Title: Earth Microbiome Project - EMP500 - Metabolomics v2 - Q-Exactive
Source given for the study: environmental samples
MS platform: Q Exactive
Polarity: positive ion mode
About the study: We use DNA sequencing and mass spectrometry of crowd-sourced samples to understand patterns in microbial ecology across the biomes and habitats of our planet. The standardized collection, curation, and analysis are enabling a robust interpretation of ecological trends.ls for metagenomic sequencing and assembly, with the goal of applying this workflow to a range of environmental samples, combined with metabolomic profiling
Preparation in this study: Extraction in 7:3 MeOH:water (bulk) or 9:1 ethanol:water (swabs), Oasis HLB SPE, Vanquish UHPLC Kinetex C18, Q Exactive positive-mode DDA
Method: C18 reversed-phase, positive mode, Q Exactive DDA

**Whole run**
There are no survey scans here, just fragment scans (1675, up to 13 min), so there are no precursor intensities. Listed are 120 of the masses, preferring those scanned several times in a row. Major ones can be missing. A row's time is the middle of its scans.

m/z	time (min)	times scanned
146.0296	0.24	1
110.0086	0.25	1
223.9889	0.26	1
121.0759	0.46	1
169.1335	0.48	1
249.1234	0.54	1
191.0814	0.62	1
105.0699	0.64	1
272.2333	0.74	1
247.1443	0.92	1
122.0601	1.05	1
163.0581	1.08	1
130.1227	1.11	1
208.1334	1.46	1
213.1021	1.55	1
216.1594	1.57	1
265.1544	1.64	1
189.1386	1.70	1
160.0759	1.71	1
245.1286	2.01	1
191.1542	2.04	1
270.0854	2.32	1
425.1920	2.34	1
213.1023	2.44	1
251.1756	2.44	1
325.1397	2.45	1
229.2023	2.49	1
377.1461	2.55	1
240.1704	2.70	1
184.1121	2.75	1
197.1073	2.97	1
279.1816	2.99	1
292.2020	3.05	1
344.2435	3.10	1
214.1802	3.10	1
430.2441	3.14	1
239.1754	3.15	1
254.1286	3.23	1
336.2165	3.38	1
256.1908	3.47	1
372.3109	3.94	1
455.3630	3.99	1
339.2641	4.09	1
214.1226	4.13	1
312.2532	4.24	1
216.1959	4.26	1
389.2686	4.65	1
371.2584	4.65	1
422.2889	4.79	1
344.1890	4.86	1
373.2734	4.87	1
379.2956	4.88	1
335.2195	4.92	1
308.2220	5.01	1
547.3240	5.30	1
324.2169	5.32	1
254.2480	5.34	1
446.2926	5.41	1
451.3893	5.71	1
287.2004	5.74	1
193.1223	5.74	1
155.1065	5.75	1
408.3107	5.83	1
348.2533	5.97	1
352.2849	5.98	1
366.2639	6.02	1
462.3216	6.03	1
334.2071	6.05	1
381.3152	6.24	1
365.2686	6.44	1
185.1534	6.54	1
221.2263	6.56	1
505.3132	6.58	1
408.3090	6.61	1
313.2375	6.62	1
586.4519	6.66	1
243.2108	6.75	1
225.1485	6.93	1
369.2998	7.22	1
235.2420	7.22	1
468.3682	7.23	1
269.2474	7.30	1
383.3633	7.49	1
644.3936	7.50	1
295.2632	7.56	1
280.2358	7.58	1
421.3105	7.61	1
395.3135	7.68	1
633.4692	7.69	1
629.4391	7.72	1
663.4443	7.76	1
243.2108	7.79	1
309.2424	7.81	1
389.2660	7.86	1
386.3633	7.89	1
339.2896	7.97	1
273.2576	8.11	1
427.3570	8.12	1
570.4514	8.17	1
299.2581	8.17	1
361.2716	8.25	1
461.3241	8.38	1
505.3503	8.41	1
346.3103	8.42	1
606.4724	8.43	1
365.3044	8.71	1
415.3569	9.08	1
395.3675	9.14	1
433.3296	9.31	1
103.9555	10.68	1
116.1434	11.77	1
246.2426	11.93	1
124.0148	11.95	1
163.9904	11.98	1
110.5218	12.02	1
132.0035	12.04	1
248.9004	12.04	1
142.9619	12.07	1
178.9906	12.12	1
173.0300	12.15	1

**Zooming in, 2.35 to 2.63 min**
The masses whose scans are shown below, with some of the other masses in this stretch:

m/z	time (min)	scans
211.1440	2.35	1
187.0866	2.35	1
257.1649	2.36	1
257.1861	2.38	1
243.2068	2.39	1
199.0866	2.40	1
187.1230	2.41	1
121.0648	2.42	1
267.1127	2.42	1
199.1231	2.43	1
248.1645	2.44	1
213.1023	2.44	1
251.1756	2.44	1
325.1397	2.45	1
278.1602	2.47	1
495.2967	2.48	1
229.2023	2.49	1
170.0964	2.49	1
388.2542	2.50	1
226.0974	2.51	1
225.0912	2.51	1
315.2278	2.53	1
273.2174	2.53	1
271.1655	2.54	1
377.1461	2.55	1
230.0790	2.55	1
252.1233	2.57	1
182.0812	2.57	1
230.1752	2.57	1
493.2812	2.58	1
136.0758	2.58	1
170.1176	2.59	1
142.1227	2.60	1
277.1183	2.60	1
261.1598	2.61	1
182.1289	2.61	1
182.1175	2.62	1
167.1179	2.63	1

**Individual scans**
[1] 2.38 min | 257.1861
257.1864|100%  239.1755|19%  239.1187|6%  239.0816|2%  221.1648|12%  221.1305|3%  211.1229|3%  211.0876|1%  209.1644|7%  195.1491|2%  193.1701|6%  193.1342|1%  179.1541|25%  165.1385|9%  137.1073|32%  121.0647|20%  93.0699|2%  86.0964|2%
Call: Composition C13H25N2O3+; not identified further. This ion alone may not settle the call.
Peak assignments:
- m/z 257.1864 C13H25N2O3+ (precursor)
- m/z 239.1755 C13H23N2O2+ (loss of H2O)
- m/z 221.1648 C13H21N2O+ (loss of 2 H2O)
- m/z 209.1644 C12H21N2O+ (loss of CH4O2)
- m/z 195.1491 C11H19N2O+ (loss of C2H6O2)
- m/z 193.1701 C12H21N2+ (loss of CH2O2 + H2O)
- m/z 193.1342 C11H17N2O+
- m/z 179.1541 C11H19N2+ (loss of C2H6O3)
- m/z 165.1385 C10H17N2+ (loss of C3H8O3)
- m/z 137.1073 C8H13N2+ (loss of C5H12O3)
- m/z 121.0647 C8H9O+
- m/z 93.0699 C7H9+ (loss of C6H16N2O3)
- m/z 86.0964 C5H12N+ (loss of C8H13NO3)

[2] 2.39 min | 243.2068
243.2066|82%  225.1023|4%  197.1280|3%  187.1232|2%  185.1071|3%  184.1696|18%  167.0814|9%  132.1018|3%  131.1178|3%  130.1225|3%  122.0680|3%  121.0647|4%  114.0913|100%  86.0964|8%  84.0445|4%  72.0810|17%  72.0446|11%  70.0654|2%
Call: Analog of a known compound (CCC=CCCCNCCCCNC(C)=O); mass difference +15.9949, +O. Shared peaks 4, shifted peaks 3. Formula C13H26N2O2, [M+H]+. Suggests an extra oxygen (hydroxylated or oxidized form). Treat the relationship as a lead only.
Peak assignments:
- m/z 243.2066 C13H27N2O2+ (precursor)
- m/z 184.1696 C11H22NO+ (loss of C2H5NO)
- m/z 130.1225 C7H16NO+ (loss of C6H11NO)
- m/z 114.0913 C6H12NO+ (loss of C7H15NO)
- m/z 72.0810 C4H10N+ (loss of C9H17NO2)
- m/z 72.0446 C3H6NO+ (loss of C10H21NO)

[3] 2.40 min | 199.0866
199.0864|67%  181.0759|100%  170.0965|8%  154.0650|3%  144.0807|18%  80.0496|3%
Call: [M+H]+ of C12H10N2O; best candidate, uncertain: 4-Nitrosodiphenylamine, O=Nc1ccc(Nc2ccccc2)cc1.
Peak assignments:
- m/z 199.0864 C12H11N2O+ (precursor)
- m/z 181.0759 C12H9N2+ (loss of H2O)
- m/z 144.0807 C10H10N+ (loss of C2HNO)
Possible structures for C12H10N2O [M+H]+ (probability):
- 4-Nitrosodiphenylamine, O=Nc1ccc(Nc2ccccc2)cc1 (0.64)
- OCc1nccc2c1[nH]c1ccccc12 (0.07)
- not listed (0.29)

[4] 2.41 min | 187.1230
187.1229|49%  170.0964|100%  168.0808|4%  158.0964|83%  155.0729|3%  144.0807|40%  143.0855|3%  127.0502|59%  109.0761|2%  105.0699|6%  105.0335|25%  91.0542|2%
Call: C12H15N2+; most likely C12H14N2 as [M+H]+. No structure assigned.
Peak assignments:
- m/z 187.1229 C12H15N2+ (precursor)
- m/z 170.0964 C12H12N+ (loss of NH3)
- m/z 158.0964 C11H12N+ (loss of CH3N)
- m/z 144.0807 C10H10N+ (loss of C2H5N)
- m/z 105.0699 C8H9+ (loss of C4H6N2)

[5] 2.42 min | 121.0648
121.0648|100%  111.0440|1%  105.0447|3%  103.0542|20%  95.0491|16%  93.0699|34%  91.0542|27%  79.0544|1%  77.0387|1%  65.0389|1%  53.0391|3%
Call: Composition C8H9O+; not identified further. Likely class: Benzene and substituted derivatives.
Peak assignments:
- m/z 121.0648 C8H9O+ (precursor)
- m/z 103.0542 C8H7+ (loss of H2O)
- m/z 95.0491 C6H7O+ (loss of C2H2)
- m/z 93.0699 C7H9+ (loss of CO)
- m/z 91.0542 C7H7+ (loss of CH2O)
- m/z 53.0391 C4H5+ (loss of C4H4O)

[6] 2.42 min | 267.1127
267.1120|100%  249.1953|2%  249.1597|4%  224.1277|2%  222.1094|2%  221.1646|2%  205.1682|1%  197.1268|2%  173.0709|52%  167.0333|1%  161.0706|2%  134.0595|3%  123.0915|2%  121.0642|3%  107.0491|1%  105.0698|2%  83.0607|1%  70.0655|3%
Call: C16H15N2O2+; most likely C16H14N2O2 as [M+H]+. No structure assigned.
Peak assignments:
- m/z 267.1120 C16H15N2O2+ (precursor)
- m/z 173.0709 C10H9N2O+ (loss of C6H6O)
- m/z 134.0595 C8H8NO+ (loss of C8H7NO)
- m/z 121.0642 C8H9O+ (loss of C8H6N2O)
- m/z 70.0655 C4H8N+ (loss of C12H7NO2)

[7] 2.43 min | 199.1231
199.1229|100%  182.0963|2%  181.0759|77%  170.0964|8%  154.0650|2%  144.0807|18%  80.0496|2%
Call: Ion formula probably C13H15N2+.

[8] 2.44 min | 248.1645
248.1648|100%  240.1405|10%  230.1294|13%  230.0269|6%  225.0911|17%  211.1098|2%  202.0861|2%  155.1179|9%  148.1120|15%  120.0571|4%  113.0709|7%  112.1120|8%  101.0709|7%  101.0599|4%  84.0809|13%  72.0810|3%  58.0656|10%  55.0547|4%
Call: Composition C15H22NO2+; not identified further.
Peak assignments:
- m/z 248.1648 C15H22NO2+ (precursor)
- m/z 230.1294 C15H18O2+•
- m/z 148.1120 C10H14N+ (loss of C5H8O2)
- m/z 120.0571 C8H8O+•
- m/z 112.1120 C7H14N+ (loss of C8H8O2)
- m/z 101.0599 C5H9O2+ (loss of C10H13N)
- m/z 84.0809 C5H10N+ (loss of C10H12O2)
- m/z 72.0810 C4H10N+ (loss of C11H12O2)
- m/z 58.0656 C3H8N+ (loss of C12H14O2)
- m/z 55.0547 C4H7+ (loss of C11H15NO2)

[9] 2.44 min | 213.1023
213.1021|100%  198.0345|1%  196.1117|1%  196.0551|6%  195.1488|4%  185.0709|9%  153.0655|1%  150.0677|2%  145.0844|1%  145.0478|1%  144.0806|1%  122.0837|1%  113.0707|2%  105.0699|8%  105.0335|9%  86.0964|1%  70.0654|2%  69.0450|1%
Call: C13H13N2O+; most likely C13H12N2O as [M+H]+. No structure assigned.
Peak assignments:
- m/z 213.1021 C13H13N2O+ (precursor)
- m/z 185.0709 C11H9N2O+ (loss of C2H4)
- m/z 144.0806 C10H10N+ (loss of C3H3NO)
- m/z 122.0837 C7H10N2+•
- m/z 113.0707 C5H9N2O+ (loss of C8H4)
- m/z 105.0699 C8H9+ (loss of C5H4N2O)
- m/z 105.0335 C7H5O+ (loss of C6H8N2)
- m/z 70.0654 C4H8N+ (loss of C9H5NO)
- m/z 69.0450 C3H5N2+ (loss of C10H8O)
Possible structures for C13H12N2O [M+H]+ (probability):
- N-(4H-azepin-5-yl)benzamide, O=C(NC1=CC=NC=CC1)c1ccccc1 (0.08)
- N-(2-aminophenyl)benzamide, Nc1ccccc1NC(=O)c1ccccc1 (0.05)
- not listed (0.87)

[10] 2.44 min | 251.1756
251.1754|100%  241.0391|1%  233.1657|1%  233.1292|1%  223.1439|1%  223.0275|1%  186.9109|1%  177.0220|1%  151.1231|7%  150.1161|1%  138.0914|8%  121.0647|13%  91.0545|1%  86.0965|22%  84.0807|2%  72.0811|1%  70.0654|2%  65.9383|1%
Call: C14H23N2O2+; most likely C14H22N2O2 as [M+H]+. No structure assigned.
Peak assignments:
- m/z 251.1754 C14H23N2O2+ (precursor)
- m/z 233.1657 C14H21N2O+ (loss of H2O)
- m/z 223.1439 C12H19N2O2+ (loss of C2H4)
- m/z 151.1231 C9H15N2+ (loss of C5H8O2)
- m/z 138.0914 C8H12NO+ (loss of C6H11NO)
- m/z 121.0647 C8H9O+ (loss of C6H14N2O)
- m/z 86.0965 C5H12N+ (loss of C9H11NO2)
- m/z 84.0807 C5H10N+ (loss of C9H13NO2)
- m/z 72.0811 C4H10N+ (loss of C10H13NO2)
- m/z 70.0654 C4H8N+ (loss of C10H15NO2)

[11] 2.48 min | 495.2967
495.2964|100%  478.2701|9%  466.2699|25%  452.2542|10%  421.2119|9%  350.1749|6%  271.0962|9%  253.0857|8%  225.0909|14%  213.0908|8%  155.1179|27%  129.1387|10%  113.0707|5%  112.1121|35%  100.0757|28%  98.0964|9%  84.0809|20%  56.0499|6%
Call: C28H39N4O4+; most likely C28H38N4O4 as [M+H]+. No structure assigned.
Peak assignments:
- m/z 495.2964 C28H39N4O4+ (precursor)
- m/z 478.2701 C28H36N3O4+ (loss of NH3)
- m/z 466.2699 C27H36N3O4+ (loss of CH3N)
- m/z 452.2542 C26H34N3O4+ (loss of C2H5N)
- m/z 421.2119 C25H29N2O4+ (loss of C3H10N2)
- m/z 350.1749 C22H24NO3+ (loss of C6H15N3O)
- m/z 271.0962 C16H15O4+
- m/z 253.0857 C16H13O3+
- m/z 225.0909 C15H13O2+
- m/z 213.0908 C14H13O2+
- m/z 155.1179 C8H15N2O+
- m/z 129.1387 C7H17N2+
- m/z 113.0707 C5H9N2O+
- m/z 112.1121 C7H14N+
- m/z 100.0757 C5H10NO+
- m/z 98.0964 C6H12N+
- m/z 84.0809 C5H10N+
- m/z 56.0499 C3H6N+
Possible structures for C28H38N4O4 [M+H]+ (probability):
- O=C1CC2NCCCNCCCCN(CCCN1)C(=O)CCc1ccc(O)c(c1)Oc1ccc2cc1 (in silico) (0.18)
- not listed (0.82)

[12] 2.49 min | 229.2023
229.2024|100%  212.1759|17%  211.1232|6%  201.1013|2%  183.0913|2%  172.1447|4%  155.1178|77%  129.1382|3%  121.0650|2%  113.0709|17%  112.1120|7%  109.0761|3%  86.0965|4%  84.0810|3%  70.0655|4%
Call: C11H25N4O+; most likely C11H24N4O as [M+H]+. No structure assigned.
Peak assignments:
- m/z 229.2024 C11H25N4O+ (precursor)
- m/z 212.1759 C11H22N3O+ (loss of NH3)
- m/z 172.1447 C8H18N3O+ (loss of C3H7N)
- m/z 155.1178 C8H15N2O+ (loss of C3H10N2)
- m/z 129.1382 C7H17N2+ (loss of C4H8N2O)
- m/z 113.0709 C5H9N2O+ (loss of C6H16N2)
- m/z 112.1120 C7H14N+ (loss of C4H11N3O)
- m/z 86.0965 C5H12N+ (loss of C6H13N3O)
- m/z 70.0655 C4H8N+ (loss of C7H17N3O)
Possible structures for C11H24N4O [M+H]+ (probability):
- NCCCNCCCCN1CCCNC1=O (in silico) (0.15)
- N-(3-aminopropyl)-N'-(3-isocyanatopropyl)butane-1,4-diamine, NCCCNCCCCNCCCN=C=O (0.03)
- not listed (0.82)

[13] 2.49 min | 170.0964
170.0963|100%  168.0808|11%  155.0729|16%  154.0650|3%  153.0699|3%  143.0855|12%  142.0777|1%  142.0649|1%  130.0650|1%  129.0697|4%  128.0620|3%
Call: Composition C12H12N+; not identified further.
Peak assignments:
- m/z 170.0963 C12H12N+ (precursor)
- m/z 155.0729 C11H9N+•
- m/z 154.0650 C11H8N+ (loss of CH4)
- m/z 153.0699 C12H9+ (loss of NH3)
- m/z 143.0855 C11H11+ (loss of HCN)
- m/z 130.0650 C9H8N+ (loss of C3H4)
- m/z 129.0697 C10H9+ (loss of C2H3N)
- m/z 128.0620 C10H8+•

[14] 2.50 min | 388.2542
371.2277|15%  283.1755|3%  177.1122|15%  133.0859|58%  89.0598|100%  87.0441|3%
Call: C16H34O9, seen as [M+NH4]+; assigned to Octaethylene glycol, OCCOCCOCCOCCOCCOCCOCCOCCO.
Peak assignments:
- m/z 371.2277 C16H35O9+ (loss of NH3)
- m/z 177.1122 C8H17O4+
- m/z 133.0859 C6H13O3+
- m/z 89.0598 C4H9O2+
Possible structures for C16H34O9 [M+NH4]+ (probability):
- Octaethylene glycol, OCCOCCOCCOCCOCCOCCOCCOCCO (0.90)
- not listed (0.10)

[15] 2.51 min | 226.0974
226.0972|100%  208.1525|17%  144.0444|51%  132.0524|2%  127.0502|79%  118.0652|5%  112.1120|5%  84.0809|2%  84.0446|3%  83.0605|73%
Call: C13H12N3O+; most likely C13H11N3O as [M+H]+. No structure assigned.
Peak assignments:
- m/z 226.0972 C13H12N3O+ (precursor)
- m/z 144.0444 C9H6NO+ (loss of C4H6N2)
- m/z 118.0652 C8H8N+ (loss of C5H4N2O)
- m/z 83.0605 C4H7N2+ (loss of C9H5NO)
Possible structures for C13H11N3O [M+H]+ (probability):
- 1H-indol-3-yl-(1-methylimidazol-2-yl)methanone, Cn1ccnc1C(=O)c1c[nH]c2ccccc12 (0.15)
- Cc1c[nH]c(C(=O)c2c[nH]c3ccccc23)n1 (in silico) (0.03)
- not listed (0.82)

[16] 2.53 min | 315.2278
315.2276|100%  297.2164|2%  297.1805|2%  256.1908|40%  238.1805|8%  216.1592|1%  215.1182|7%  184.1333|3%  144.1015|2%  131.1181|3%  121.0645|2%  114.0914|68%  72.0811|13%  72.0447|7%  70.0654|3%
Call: C16H31N2O4+; most likely C16H30N2O4 as [M+H]+. No structure assigned.
Peak assignments:
- m/z 315.2276 C16H31N2O4+ (precursor)
- m/z 256.1908 C14H26NO3+ (loss of C2H5NO)
- m/z 238.1805 C14H24NO2+ (loss of C2H7NO2)
- m/z 131.1181 C6H15N2O+ (loss of C10H16O3)
- m/z 114.0914 C6H12NO+
- m/z 72.0811 C4H10N+
- m/z 72.0447 C3H6NO+
- m/z 70.0654 C4H8N+
Possible structures for C16H30N2O4 [M+H]+ (probability):
- CC(=O)NCCCCNC(=O)CCCCCCCCC(=O)O (in silico) (0.22)
- not listed (0.78)

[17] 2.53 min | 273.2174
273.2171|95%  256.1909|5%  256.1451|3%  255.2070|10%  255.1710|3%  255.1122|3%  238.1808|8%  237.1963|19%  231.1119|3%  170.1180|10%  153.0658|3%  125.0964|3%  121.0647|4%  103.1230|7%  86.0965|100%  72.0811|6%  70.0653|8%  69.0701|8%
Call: C14H29N2O3+; most likely C14H28N2O3 as [M+H]+. No structure assigned.
Peak assignments:
- m/z 273.2171 C14H29N2O3+ (precursor)
- m/z 256.1909 C14H26NO3+ (loss of NH3)
- m/z 255.2070 C14H27N2O2+ (loss of H2O)
- m/z 238.1808 C14H24NO2+ (loss of H2O + NH3)
- m/z 237.1963 C14H25N2O+ (loss of 2 H2O)
- m/z 170.1180 C9H16NO2+ (loss of C5H13NO)
- m/z 103.1230 C5H15N2+ (loss of C9H14O3)
- m/z 86.0965 C5H12N+ (loss of C9H17NO3)
- m/z 72.0811 C4H10N+
- m/z 70.0653 C4H8N+
- m/z 69.0701 C5H9+
Possible structures for C14H28N2O3 [M+H]+ (probability):
- NCCCCCNC(=O)CCCCCCCC(=O)O (in silico) (0.20)
- not listed (0.80)

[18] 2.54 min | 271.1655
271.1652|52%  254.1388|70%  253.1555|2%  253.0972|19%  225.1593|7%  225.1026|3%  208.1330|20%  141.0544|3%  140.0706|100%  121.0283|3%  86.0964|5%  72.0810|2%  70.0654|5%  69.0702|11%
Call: C13H23N2O4+; most likely C13H22N2O4 as [M+H]+. No structure assigned.
Peak assignments:
- m/z 271.1652 C13H23N2O4+ (precursor)
- m/z 254.1388 C13H20NO4+ (loss of NH3)
- m/z 225.1593 C12H21N2O2+ (loss of CH2O2)
- m/z 208.1330 C12H18NO2+ (loss of CH5NO2)
- m/z 140.0706 C7H10NO2+ (loss of C6H13NO2)
- m/z 86.0964 C5H12N+ (loss of C8H11NO4)
- m/z 70.0654 C4H8N+
- m/z 69.0702 C5H9+

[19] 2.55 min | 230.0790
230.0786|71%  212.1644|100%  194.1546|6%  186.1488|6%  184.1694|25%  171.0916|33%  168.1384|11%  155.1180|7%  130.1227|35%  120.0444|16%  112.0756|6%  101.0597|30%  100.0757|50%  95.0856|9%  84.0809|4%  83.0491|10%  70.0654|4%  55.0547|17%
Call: Ion formula probably C11H13NNaO3+. This ion alone may not settle the call.

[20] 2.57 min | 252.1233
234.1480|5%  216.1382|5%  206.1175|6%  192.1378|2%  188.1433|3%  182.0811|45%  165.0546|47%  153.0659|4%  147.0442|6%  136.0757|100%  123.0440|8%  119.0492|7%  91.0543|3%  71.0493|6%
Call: [M+H]+, C13H17NO4, c1(CC(NC(=O)CCC)C(=O)O)ccc(O)cc1, Tyr-C4:0 [level 2].
Peak assignments:
- m/z 206.1175 C12H16NO2+ (loss of CH2O2)
- m/z 182.0811 C9H12NO3+ (loss of C4H6O)
- m/z 165.0546 C9H9O3+ (loss of C4H9NO)
- m/z 147.0442 C9H7O2+ (loss of C4H11NO2)
- m/z 136.0757 C8H10NO+ tyrosine immonium
- m/z 123.0440 C7H7O2+ (loss of C6H11NO2)
- m/z 119.0492 C8H7O+ (loss of C5H11NO3)
- m/z 91.0543 C7H7+ benzyl/tropylium
- m/z 71.0493 C4H7O+ (loss of C9H11NO3)

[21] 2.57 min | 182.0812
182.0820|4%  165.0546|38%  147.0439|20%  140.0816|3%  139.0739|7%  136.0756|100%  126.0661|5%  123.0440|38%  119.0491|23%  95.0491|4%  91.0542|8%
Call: [M+H]+, C9H11NO3, NC(Cc1ccc(O)cc1)C(=O)O, Tyrosine [level 2].
Peak assignments:
- m/z 182.0820 C9H12NO3+ (precursor)
- m/z 165.0546 C9H9O3+ (loss of NH3)
- m/z 147.0439 C9H7O2+ (loss of H2O + NH3)
- m/z 136.0756 C8H10NO+ (loss of CH2O2)
- m/z 123.0440 C7H7O2+ (loss of C2H5NO)
- m/z 119.0491 C8H7O+ (loss of CH5NO2)
- m/z 95.0491 C6H7O+ (loss of C3H5NO2)
- m/z 91.0542 C7H7+ (loss of C2H5NO3)

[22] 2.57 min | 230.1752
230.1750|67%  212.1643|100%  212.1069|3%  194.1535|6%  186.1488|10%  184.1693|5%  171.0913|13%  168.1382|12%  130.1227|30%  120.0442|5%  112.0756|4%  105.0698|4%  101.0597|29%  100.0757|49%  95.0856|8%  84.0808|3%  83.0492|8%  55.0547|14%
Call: Composition C12H24NO3+; not identified further.
Peak assignments:
- m/z 230.1750 C12H24NO3+ (precursor)
- m/z 212.1643 C12H22NO2+ (loss of H2O)
- m/z 194.1535 C12H20NO+ (loss of 2 H2O)
- m/z 186.1488 C10H20NO2+ (loss of C2H4O)
- m/z 184.1693 C11H22NO+ (loss of CH2O2)
- m/z 168.1382 C10H18NO+ (loss of C2H6O2)
- m/z 130.1227 C7H16NO+ (loss of C5H8O2)
- m/z 112.0756 C6H10NO+ (loss of C6H14O2)
- m/z 101.0597 C5H9O2+ (loss of C7H15NO)
- m/z 100.0757 C5H10NO+ (loss of C7H14O2)
- m/z 95.0856 C7H11+ (loss of C5H13NO3)
- m/z 83.0492 C5H7O+ (loss of C7H17NO2)
- m/z 55.0547 C4H7+ (loss of C8H17NO3)

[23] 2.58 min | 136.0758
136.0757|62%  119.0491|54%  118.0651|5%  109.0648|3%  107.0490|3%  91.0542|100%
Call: Composition C8H10NO+; not identified further. Possibly formed in the source.
Peak assignments:
- m/z 136.0757 C8H10NO+ (precursor)
- m/z 119.0491 C8H7O+ (loss of NH3)
- m/z 118.0651 C8H8N+ (loss of H2O)
- m/z 91.0542 C7H7+ (loss of CH3NO)

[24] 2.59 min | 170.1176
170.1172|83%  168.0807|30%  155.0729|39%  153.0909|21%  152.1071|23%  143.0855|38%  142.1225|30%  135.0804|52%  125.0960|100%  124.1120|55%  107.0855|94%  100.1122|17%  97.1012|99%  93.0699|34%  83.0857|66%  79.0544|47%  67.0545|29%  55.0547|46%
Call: Composition C9H16NO2+; not identified further.
Peak assignments:
- m/z 170.1172 C9H16NO2+ (precursor)
- m/z 153.0909 C9H13O2+ (loss of NH3)
- m/z 152.1071 C9H14NO+ (loss of H2O)
- m/z 142.1225 C8H16NO+ (loss of CO)
- m/z 135.0804 C9H11O+ (loss of H2O + NH3)
- m/z 125.0960 C8H13O+ (loss of CH3NO)
- m/z 124.1120 C8H14N+ (loss of CH2O2)
- m/z 107.0855 C8H11+ (loss of CH5NO2)
- m/z 100.1122 C6H14N+ (loss of C3H2O2)
- m/z 97.1012 C7H13+ (loss of C2H3NO2)
- m/z 93.0699 C7H9+ (loss of C2H7NO2)
- m/z 83.0857 C6H11+ (loss of C3H5NO2)
- m/z 79.0544 C6H7+ (loss of C3H9NO2)
- m/z 67.0545 C5H7+ (loss of C4H9NO2)
- m/z 55.0547 C4H7+ (loss of C5H9NO2)
Possible structures for C9H17NO3 [M+H-H2O]+ (probability):
- 9-amino-9-oxononanoic acid, NC(=O)CCCCCCCC(=O)O (0.10)
- not listed (0.90)

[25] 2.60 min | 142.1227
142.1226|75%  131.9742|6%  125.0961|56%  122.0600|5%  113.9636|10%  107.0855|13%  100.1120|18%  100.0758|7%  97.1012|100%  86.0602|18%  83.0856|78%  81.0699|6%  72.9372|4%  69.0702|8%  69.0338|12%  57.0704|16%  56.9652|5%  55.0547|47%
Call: Composition C8H16NO+; not identified further.
Peak assignments:
- m/z 142.1226 C8H16NO+ (precursor)
- m/z 125.0961 C8H13O+ (loss of NH3)
- m/z 107.0855 C8H11+ (loss of H2O + NH3)
- m/z 100.1120 C6H14N+ (loss of C2H2O)
- m/z 100.0758 C5H10NO+ (loss of C3H6)
- m/z 97.1012 C7H13+ (loss of CH3NO)
- m/z 86.0602 C4H8NO+ (loss of C4H8)
- m/z 83.0856 C6H11+ (loss of C2H5NO)
- m/z 81.0699 C6H9+ (loss of C2H7NO)
- m/z 69.0702 C5H9+ (loss of C3H7NO)
- m/z 69.0338 C4H5O+ (loss of C4H11N)
- m/z 57.0704 C4H9+ (loss of C4H7NO)
- m/z 55.0547 C4H7+ (loss of C4H9NO)

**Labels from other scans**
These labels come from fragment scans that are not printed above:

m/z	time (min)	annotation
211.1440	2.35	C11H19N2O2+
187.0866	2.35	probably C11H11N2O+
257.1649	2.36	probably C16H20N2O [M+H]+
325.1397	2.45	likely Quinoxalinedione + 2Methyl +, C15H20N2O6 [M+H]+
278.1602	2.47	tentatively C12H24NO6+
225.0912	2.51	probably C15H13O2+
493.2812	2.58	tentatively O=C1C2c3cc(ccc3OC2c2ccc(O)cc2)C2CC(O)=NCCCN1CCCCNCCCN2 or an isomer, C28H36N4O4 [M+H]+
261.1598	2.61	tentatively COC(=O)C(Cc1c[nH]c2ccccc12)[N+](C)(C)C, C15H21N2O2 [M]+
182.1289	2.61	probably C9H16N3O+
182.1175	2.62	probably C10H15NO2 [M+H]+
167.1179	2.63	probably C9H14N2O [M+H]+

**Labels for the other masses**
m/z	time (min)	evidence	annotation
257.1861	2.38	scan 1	probably C13H25N2O3+
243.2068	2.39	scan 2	probably C13H26N2O2 [M+H]+
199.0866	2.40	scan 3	tentatively 4-Nitrosodiphenylamine, C12H10N2O [M+H]+, usually a lab contaminant
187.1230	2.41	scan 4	probably C12H14N2 [M+H]+
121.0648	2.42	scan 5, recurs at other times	C8H9O+ (perhaps background, or a peak's tail)
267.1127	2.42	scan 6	probably C16H14N2O2 [M+H]+
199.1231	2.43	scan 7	tentatively C13H15N2+
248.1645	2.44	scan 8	C15H22NO2+
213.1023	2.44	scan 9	probably C13H12N2O [M+H]+
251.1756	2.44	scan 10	probably C14H22N2O2 [M+H]+
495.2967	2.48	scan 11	probably C28H38N4O4 [M+H]+
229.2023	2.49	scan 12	probably C11H24N4O [M+H]+
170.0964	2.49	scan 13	C12H12N+
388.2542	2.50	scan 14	Octaethylene glycol, C16H34O9 [M+NH4]+, usually a lab contaminant
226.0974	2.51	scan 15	probably C13H11N3O [M+H]+
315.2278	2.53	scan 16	probably C16H30N2O4 [M+H]+
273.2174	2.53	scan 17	probably C14H28N2O3 [M+H]+
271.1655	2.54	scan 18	probably C13H22N2O4 [M+H]+
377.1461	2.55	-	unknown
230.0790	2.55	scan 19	tentatively C11H13NNaO3+
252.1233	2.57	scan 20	putatively Tyr-C4:0, C13H17NO4 [M+H]+
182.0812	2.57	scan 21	putatively Tyrosine, C9H11NO3 [M+H]+
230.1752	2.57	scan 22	C12H24NO3+
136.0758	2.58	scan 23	C8H10NO+
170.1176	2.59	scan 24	C9H16NO2+
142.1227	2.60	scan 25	C8H16NO+
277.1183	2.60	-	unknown